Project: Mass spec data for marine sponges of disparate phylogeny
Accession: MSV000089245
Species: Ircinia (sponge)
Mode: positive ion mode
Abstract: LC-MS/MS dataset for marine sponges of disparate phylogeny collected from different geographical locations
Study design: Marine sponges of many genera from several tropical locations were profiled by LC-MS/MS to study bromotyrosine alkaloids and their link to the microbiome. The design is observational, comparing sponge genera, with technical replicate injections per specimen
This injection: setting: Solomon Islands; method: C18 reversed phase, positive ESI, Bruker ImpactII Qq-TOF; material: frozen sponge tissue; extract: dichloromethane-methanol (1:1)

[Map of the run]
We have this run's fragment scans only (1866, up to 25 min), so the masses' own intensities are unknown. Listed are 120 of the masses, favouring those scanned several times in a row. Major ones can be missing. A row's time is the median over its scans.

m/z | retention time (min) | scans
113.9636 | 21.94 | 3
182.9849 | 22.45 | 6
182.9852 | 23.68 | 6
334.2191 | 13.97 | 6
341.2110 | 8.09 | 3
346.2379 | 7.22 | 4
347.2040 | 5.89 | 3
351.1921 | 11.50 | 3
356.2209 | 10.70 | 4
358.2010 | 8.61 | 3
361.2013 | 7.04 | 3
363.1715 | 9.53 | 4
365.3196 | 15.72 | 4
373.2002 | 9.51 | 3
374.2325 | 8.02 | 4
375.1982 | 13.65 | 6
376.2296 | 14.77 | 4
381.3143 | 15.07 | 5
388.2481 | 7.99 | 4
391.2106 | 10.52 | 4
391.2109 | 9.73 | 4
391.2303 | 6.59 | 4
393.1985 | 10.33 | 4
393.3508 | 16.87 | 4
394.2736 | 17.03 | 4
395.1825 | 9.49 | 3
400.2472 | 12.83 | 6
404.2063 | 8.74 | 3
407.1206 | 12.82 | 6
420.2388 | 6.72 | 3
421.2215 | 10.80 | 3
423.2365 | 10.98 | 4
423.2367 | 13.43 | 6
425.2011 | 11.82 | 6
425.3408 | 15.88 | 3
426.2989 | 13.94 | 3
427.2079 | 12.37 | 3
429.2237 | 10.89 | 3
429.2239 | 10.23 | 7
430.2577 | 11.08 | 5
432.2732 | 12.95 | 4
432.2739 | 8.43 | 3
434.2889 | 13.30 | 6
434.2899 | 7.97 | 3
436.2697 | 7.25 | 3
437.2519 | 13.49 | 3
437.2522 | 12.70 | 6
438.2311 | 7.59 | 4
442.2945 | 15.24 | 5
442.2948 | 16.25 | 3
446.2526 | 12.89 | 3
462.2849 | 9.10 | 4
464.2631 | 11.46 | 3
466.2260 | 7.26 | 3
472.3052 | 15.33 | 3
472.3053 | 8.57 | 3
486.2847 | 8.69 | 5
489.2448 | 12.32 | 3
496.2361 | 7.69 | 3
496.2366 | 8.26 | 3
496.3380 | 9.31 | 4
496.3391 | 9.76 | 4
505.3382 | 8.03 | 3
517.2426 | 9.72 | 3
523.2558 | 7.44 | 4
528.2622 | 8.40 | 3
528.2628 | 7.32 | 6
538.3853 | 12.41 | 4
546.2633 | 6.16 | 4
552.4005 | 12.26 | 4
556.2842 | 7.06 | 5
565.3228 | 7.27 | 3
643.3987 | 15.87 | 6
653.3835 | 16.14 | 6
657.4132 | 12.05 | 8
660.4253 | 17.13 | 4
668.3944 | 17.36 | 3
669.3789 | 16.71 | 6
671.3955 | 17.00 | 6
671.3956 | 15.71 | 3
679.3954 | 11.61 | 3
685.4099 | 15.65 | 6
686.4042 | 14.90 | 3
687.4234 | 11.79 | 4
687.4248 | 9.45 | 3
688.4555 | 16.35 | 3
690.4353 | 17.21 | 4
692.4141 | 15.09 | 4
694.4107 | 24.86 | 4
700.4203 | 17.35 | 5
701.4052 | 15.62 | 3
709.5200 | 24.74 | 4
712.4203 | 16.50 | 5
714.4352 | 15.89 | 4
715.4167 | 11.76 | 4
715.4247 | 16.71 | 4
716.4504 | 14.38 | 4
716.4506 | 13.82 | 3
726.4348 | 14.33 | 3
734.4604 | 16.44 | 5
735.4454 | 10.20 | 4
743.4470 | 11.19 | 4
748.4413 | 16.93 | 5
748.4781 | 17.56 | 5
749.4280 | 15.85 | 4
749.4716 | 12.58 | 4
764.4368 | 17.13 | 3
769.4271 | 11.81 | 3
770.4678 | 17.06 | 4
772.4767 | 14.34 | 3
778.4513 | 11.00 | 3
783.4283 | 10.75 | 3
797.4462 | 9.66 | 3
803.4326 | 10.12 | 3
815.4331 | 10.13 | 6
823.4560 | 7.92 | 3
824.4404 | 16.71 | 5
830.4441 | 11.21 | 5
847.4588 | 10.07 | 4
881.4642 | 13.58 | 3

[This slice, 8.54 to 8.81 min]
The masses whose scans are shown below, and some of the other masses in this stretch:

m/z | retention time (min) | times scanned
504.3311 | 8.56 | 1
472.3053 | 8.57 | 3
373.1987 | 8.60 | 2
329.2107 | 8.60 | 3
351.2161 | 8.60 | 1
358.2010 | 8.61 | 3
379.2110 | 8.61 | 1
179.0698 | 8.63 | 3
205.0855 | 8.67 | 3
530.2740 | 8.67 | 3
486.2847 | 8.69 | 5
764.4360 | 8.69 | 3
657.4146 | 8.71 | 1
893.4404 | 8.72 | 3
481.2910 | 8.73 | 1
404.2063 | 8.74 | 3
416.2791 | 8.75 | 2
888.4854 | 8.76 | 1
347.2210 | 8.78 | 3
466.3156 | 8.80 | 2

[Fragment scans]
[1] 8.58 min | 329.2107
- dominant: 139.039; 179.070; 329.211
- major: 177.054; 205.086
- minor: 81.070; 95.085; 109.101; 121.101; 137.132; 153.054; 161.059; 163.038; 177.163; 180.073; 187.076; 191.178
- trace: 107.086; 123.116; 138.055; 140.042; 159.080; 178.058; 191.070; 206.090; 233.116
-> Composition C21H29O3+; not identified further.
Assigned peaks: 329.211: precursor; 205.086: C12H13O3+; 191.178: C14H23+; 191.070: C11H11O3+; 187.076: C12H11O2+; 179.070: C10H11O3+; 177.054: C10H9O3+; 163.038: C9H7O3+; 161.059: C10H9O2+; 159.080: C11H11O+; 153.054: C8H9O3+; 139.039: C7H7O3+; 123.116: C9H15+; 121.101: C9H13+; 109.101: C8H13+; 107.086: C8H11+; 95.085: C7H11+; 81.070: C6H9+

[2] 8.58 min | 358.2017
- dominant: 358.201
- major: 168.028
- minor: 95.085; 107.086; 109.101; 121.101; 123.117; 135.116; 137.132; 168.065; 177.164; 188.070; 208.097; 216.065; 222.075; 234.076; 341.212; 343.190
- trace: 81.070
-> Composition C21H28NO4+; not identified further.
Assigned peaks: 358.201: precursor; 234.076: C12H12NO4+; 222.075: C11H12NO4+; 216.065: C12H10NO3+; 208.097: C11H14NO3+; 188.070: C11H10NO2+; 168.065: C8H10NO3+; 168.028: C7H6NO4+; 135.116: C10H15+; 123.117: C9H15+; 121.101: C9H13+; 109.101: C8H13+; 107.086: C8H11+; 95.085: C7H11+; 81.070: C6H9+

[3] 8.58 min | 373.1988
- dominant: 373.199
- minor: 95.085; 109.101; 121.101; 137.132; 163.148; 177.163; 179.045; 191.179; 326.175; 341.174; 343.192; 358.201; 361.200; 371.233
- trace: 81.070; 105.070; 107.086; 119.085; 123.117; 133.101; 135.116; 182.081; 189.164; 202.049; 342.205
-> Likely formula C20H30O5 ([M+Na]+, ion C20H30NaO5+).
Assigned peaks: 373.199: precursor; 341.174: C19H26NaO4+; 191.179: C14H23+; 189.164: C14H21+; 163.148: C12H19+; 135.116: C10H15+; 133.101: C10H13+; 123.117: C9H15+; 121.101: C9H13+; 119.085: C9H11+; 109.101: C8H13+; 107.086: C8H11+; 105.070: C8H9+; 95.085: C7H11+; 81.070: C6H9+

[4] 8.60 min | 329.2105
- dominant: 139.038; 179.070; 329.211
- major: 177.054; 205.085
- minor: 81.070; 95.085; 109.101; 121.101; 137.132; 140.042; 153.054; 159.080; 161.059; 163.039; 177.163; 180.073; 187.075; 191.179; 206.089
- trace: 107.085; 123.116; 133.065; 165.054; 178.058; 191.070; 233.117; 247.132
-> Composition C21H29O3+; not identified further.
Assigned peaks: 329.211: precursor; 205.085: C12H13O3+; 191.179: C14H23+; 191.070: C11H11O3+; 187.075: C12H11O2+; 179.070: C10H11O3+; 177.054: C10H9O3+; 163.039: C9H7O3+; 161.059: C10H9O2+; 159.080: C11H11O+; 153.054: C8H9O3+; 139.038: C7H7O3+; 123.116: C9H15+; 121.101: C9H13+; 109.101: C8H13+; 107.085: C8H11+; 95.085: C7H11+; 81.070: C6H9+

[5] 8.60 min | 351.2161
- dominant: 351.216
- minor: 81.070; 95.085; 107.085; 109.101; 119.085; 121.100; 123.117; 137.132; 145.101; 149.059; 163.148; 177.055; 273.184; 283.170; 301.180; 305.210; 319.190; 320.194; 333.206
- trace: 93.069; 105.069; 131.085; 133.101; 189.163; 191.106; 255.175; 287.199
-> Elutes with scan 3, and together they fit one molecule, C20H30O5, as [M+Na]+ there and [M+H]+ here. That would make the ion C20H31O5+.
Assigned peaks: 351.216: precursor; 333.206: C20H29O4+; 319.190: C19H27O4+; 305.210: C19H29O3+; 301.180: C19H25O3+; 287.199: C19H27O2+; 283.170: C19H23O2+; 273.184: C18H25O2+; 255.175: C18H23O+; 191.106: C12H15O2+; 189.163: C14H21+; 177.055: C10H9O3+; 163.148: C12H19+; 149.059: C9H9O2+; 145.101: C11H13+; 133.101: C10H13+; 131.085: C10H11+; 123.117: C9H15+; 121.100: C9H13+; 119.085: C9H11+; 109.101: C8H13+; 107.085: C8H11+; 105.069: C8H9+; 95.085: C7H11+; 93.069: C7H9+; 81.070: C6H9+

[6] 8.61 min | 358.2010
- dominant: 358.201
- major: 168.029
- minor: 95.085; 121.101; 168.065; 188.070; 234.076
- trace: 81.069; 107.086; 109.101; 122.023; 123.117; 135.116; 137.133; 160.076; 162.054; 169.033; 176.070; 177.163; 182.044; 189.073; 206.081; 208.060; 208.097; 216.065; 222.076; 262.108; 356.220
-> Composition C21H28NO4+; not identified further.
Assigned peaks: 358.201: precursor; 262.108: C14H16NO4+; 234.076: C12H12NO4+; 222.076: C11H12NO4+; 216.065: C12H10NO3+; 208.097: C11H14NO3+; 208.060: C10H10NO4+; 206.081: C11H12NO3+; 188.070: C11H10NO2+; 182.044: C8H8NO4+; 176.070: C10H10NO2+; 168.065: C8H10NO3+; 168.029: C7H6NO4+; 162.054: C9H8NO2+; 160.076: C10H10NO+; 135.116: C10H15+; 123.117: C9H15+; 122.023: C6H4NO2+; 121.101: C9H13+; 109.101: C8H13+; 107.086: C8H11+; 95.085: C7H11+; 81.069: C6H9+

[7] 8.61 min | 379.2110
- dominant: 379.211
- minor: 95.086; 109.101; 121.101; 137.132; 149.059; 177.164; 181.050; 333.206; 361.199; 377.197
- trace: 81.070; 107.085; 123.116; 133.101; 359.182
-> Tentative composition C21H31O6+.
Assigned peaks: 379.211: precursor; 361.199: C21H29O5+; 333.206: C20H29O4+; 181.050: C9H9O4+; 149.059: C9H9O2+; 133.101: C10H13+; 123.116: C9H15+; 121.101: C9H13+; 109.101: C8H13+; 107.085: C8H11+; 95.086: C7H11+; 81.070: C6H9+

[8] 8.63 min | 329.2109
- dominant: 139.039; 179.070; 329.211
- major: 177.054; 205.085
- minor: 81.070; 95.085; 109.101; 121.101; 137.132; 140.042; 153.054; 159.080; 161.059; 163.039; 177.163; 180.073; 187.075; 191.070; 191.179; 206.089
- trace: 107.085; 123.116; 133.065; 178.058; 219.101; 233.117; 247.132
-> Composition C21H29O3+; not identified further.
Assigned peaks: 329.211: precursor; 205.085: C12H13O3+; 191.179: C14H23+; 191.070: C11H11O3+; 187.075: C12H11O2+; 179.070: C10H11O3+; 177.054: C10H9O3+; 163.039: C9H7O3+; 161.059: C10H9O2+; 159.080: C11H11O+; 153.054: C8H9O3+; 139.039: C7H7O3+; 133.065: C9H9O+; 123.116: C9H15+; 121.101: C9H13+; 109.101: C8H13+; 107.085: C8H11+; 95.085: C7H11+; 81.070: C6H9+

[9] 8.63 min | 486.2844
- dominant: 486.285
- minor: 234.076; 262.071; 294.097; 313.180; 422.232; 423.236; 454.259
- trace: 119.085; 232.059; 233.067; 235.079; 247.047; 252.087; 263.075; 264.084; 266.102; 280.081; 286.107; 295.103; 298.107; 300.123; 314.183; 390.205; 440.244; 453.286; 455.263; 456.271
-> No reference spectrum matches. Ranked ion formulas (unconfirmed): C28H40NO6+ 0.55. Under C28H40NO6+: assigned product ions: 456.271 C27H38NO5+, 454.259 C27H36NO5+, 440.244 C26H34NO5+, 422.232 C26H32NO4+, 390.205 C25H28NO3+, 313.180 C20H25O3+, 300.123 C17H18NO4+, 298.107 C17H16NO4+, 294.097 C14H16NO6+, 286.107 C16H16NO4+, 280.081 C13H14NO6+, 266.102 C13H16NO5+, 264.084 C13H14NO5+, 262.071 C13H12NO5+, 252.087 C12H14NO5+, 234.076 C12H12NO4+, 232.059 C12H10NO4+, 119.085 C9H11+. Neutral losses: CH4O to 454.259.

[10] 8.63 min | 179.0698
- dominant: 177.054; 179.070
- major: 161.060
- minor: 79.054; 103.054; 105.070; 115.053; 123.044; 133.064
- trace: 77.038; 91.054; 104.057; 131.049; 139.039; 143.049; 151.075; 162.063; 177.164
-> Composition C10H11O3+; not identified further.
Assigned peaks: 179.070: precursor; 161.060: C10H9O2+; 151.075: C9H11O2+; 143.049: C10H7O+; 139.039: C7H7O3+; 133.064: C9H9O+; 131.049: C9H7O+; 123.044: C7H7O2+; 115.053: C9H7+; 105.070: C8H9+; 103.054: C8H7+; 91.054: C7H7+; 79.054: C6H7+; 77.038: C6H5+

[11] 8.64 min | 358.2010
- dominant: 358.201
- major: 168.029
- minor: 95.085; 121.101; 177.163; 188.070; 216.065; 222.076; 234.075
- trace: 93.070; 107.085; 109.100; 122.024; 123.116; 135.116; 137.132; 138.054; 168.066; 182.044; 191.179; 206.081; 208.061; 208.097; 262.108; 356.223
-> Composition C21H28NO4+; not identified further.
Assigned peaks: 358.201: precursor; 262.108: C14H16NO4+; 234.075: C12H12NO4+; 222.076: C11H12NO4+; 216.065: C12H10NO3+; 208.097: C11H14NO3+; 208.061: C10H10NO4+; 206.081: C11H12NO3+; 191.179: C14H23+; 188.070: C11H10NO2+; 182.044: C8H8NO4+; 168.066: C8H10NO3+; 168.029: C7H6NO4+; 138.054: C7H8NO2+; 135.116: C10H15+; 123.116: C9H15+; 122.024: C6H4NO2+; 121.101: C9H13+; 109.100: C8H13+; 107.085: C8H11+; 95.085: C7H11+; 93.070: C7H9+

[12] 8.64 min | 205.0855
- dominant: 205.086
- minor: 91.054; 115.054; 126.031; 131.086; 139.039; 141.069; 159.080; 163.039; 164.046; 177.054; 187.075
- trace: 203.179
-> Composition C12H13O3+; not identified further.
Assigned peaks: 205.086: precursor; 187.075: C12H11O2+; 177.054: C10H9O3+; 163.039: C9H7O3+; 159.080: C11H11O+; 141.069: C11H9+; 139.039: C7H7O3+; 131.086: C10H11+; 115.054: C9H7+; 91.054: C7H7+

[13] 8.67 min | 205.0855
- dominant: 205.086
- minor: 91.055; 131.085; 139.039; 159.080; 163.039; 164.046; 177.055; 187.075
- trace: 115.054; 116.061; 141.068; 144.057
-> Composition C12H13O3+; not identified further.
Assigned peaks: 205.086: precursor; 187.075: C12H11O2+; 177.055: C10H9O3+; 163.039: C9H7O3+; 159.080: C11H11O+; 141.068: C11H9+; 139.039: C7H7O3+; 131.085: C10H11+; 115.054: C9H7+; 91.055: C7H7+

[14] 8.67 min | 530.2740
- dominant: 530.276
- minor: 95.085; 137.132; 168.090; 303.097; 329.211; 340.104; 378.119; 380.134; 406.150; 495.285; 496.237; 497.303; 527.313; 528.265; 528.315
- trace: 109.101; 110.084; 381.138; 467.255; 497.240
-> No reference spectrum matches. No formula scored well. Low-mass fragments fit 109.101 C8H13+.

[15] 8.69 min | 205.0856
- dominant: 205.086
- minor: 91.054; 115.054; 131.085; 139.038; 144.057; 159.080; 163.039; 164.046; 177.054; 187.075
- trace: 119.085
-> Composition C12H13O3+; not identified further.
Assigned peaks: 205.086: precursor; 187.075: C12H11O2+; 177.054: C10H9O3+; 163.039: C9H7O3+; 159.080: C11H11O+; 139.038: C7H7O3+; 131.085: C10H11+; 119.085: C9H11+; 115.054: C9H7+; 91.054: C7H7+

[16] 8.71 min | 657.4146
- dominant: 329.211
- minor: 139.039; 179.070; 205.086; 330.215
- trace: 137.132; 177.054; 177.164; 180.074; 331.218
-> Composition C42H57O6+; not identified further.
Assigned peaks: 329.211: C21H29O3+; 205.086: C12H13O3+; 179.070: C10H11O3+; 139.039: C7H7O3+

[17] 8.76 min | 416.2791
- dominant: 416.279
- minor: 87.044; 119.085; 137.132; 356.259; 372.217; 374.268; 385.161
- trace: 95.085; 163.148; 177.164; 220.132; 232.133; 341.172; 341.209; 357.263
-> Likely formula C25H37NO4 ([M+H]+, ion C25H38NO4+).
Assigned peaks: 416.279: precursor; 374.268: C23H36NO3+; 372.217: C22H30NO4+; 356.259: C23H34NO2+; 341.209: C22H29O3+; 232.133: C14H18NO2+; 220.132: C13H18NO2+; 163.148: C12H19+; 119.085: C9H11+; 95.085: C7H11+; 87.044: C4H7O2+
Chance of each structure for C25H37NO4 [M+H]+: CC(=O)OCC1(C)CCCC2(C)C1CCC1(C)C3=CCN(CC(=O)O)C=C3CCC12: 0.12; something else: 0.88

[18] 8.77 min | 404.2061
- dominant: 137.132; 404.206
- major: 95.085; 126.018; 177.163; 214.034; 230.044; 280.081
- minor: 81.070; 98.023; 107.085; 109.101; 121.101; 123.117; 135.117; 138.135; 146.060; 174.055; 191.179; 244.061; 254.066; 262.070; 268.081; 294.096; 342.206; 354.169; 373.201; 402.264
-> Likely formula C22H29NO6 ([M+H]+, ion C22H30NO6+).
Assigned peaks: 404.206: precursor; 354.169: C21H24NO4+; 342.206: C21H28NO3+; 294.096: C14H16NO6+; 280.081: C13H14NO6+; 268.081: C12H14NO6+; 262.070: C13H12NO5+; 254.066: C11H12NO6+; 244.061: C13H10NO4+; 230.044: C12H8NO4+; 214.034: C8H8NO6+; 191.179: C14H23+; 174.055: C10H8NO2+; 146.060: C9H8NO+; 135.117: C10H15+; 126.018: C5H4NO3+; 123.117: C9H15+; 121.101: C9H13+; 109.101: C8H13+; 107.085: C8H11+; 98.023: C4H4NO2+; 95.085: C7H11+; 81.070: C6H9+

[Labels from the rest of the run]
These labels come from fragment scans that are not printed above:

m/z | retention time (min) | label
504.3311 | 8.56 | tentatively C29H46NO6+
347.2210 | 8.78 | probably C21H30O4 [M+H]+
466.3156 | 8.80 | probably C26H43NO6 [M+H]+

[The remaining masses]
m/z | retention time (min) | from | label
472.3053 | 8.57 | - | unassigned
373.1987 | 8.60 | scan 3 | probably C20H30O5 [M+Na]+
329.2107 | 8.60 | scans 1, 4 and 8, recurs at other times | C21H29O3+ (perhaps background, or a peak's tail)
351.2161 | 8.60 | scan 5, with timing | probably [M+H]+ of the molecule that gives 373.1987 (C20H30O5)
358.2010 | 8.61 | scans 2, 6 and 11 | C21H28NO4+
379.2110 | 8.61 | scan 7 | tentatively C21H31O6+
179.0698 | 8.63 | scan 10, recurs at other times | C10H11O3+ (perhaps background, or a peak's tail)
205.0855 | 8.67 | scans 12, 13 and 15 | C12H13O3+
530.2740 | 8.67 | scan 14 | unassigned
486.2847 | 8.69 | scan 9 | unassigned
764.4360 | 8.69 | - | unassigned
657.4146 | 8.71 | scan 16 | C42H57O6+
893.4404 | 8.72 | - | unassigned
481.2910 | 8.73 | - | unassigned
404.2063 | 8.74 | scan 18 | probably C22H29NO6 [M+H]+
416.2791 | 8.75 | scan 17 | probably C25H37NO4 [M+H]+
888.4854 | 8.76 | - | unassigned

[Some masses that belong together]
- At 8.60 min, 2 masses probably come from one molecule, C20H30O5: 373.1987 [M+Na]+ and 351.2161 [M+H]+.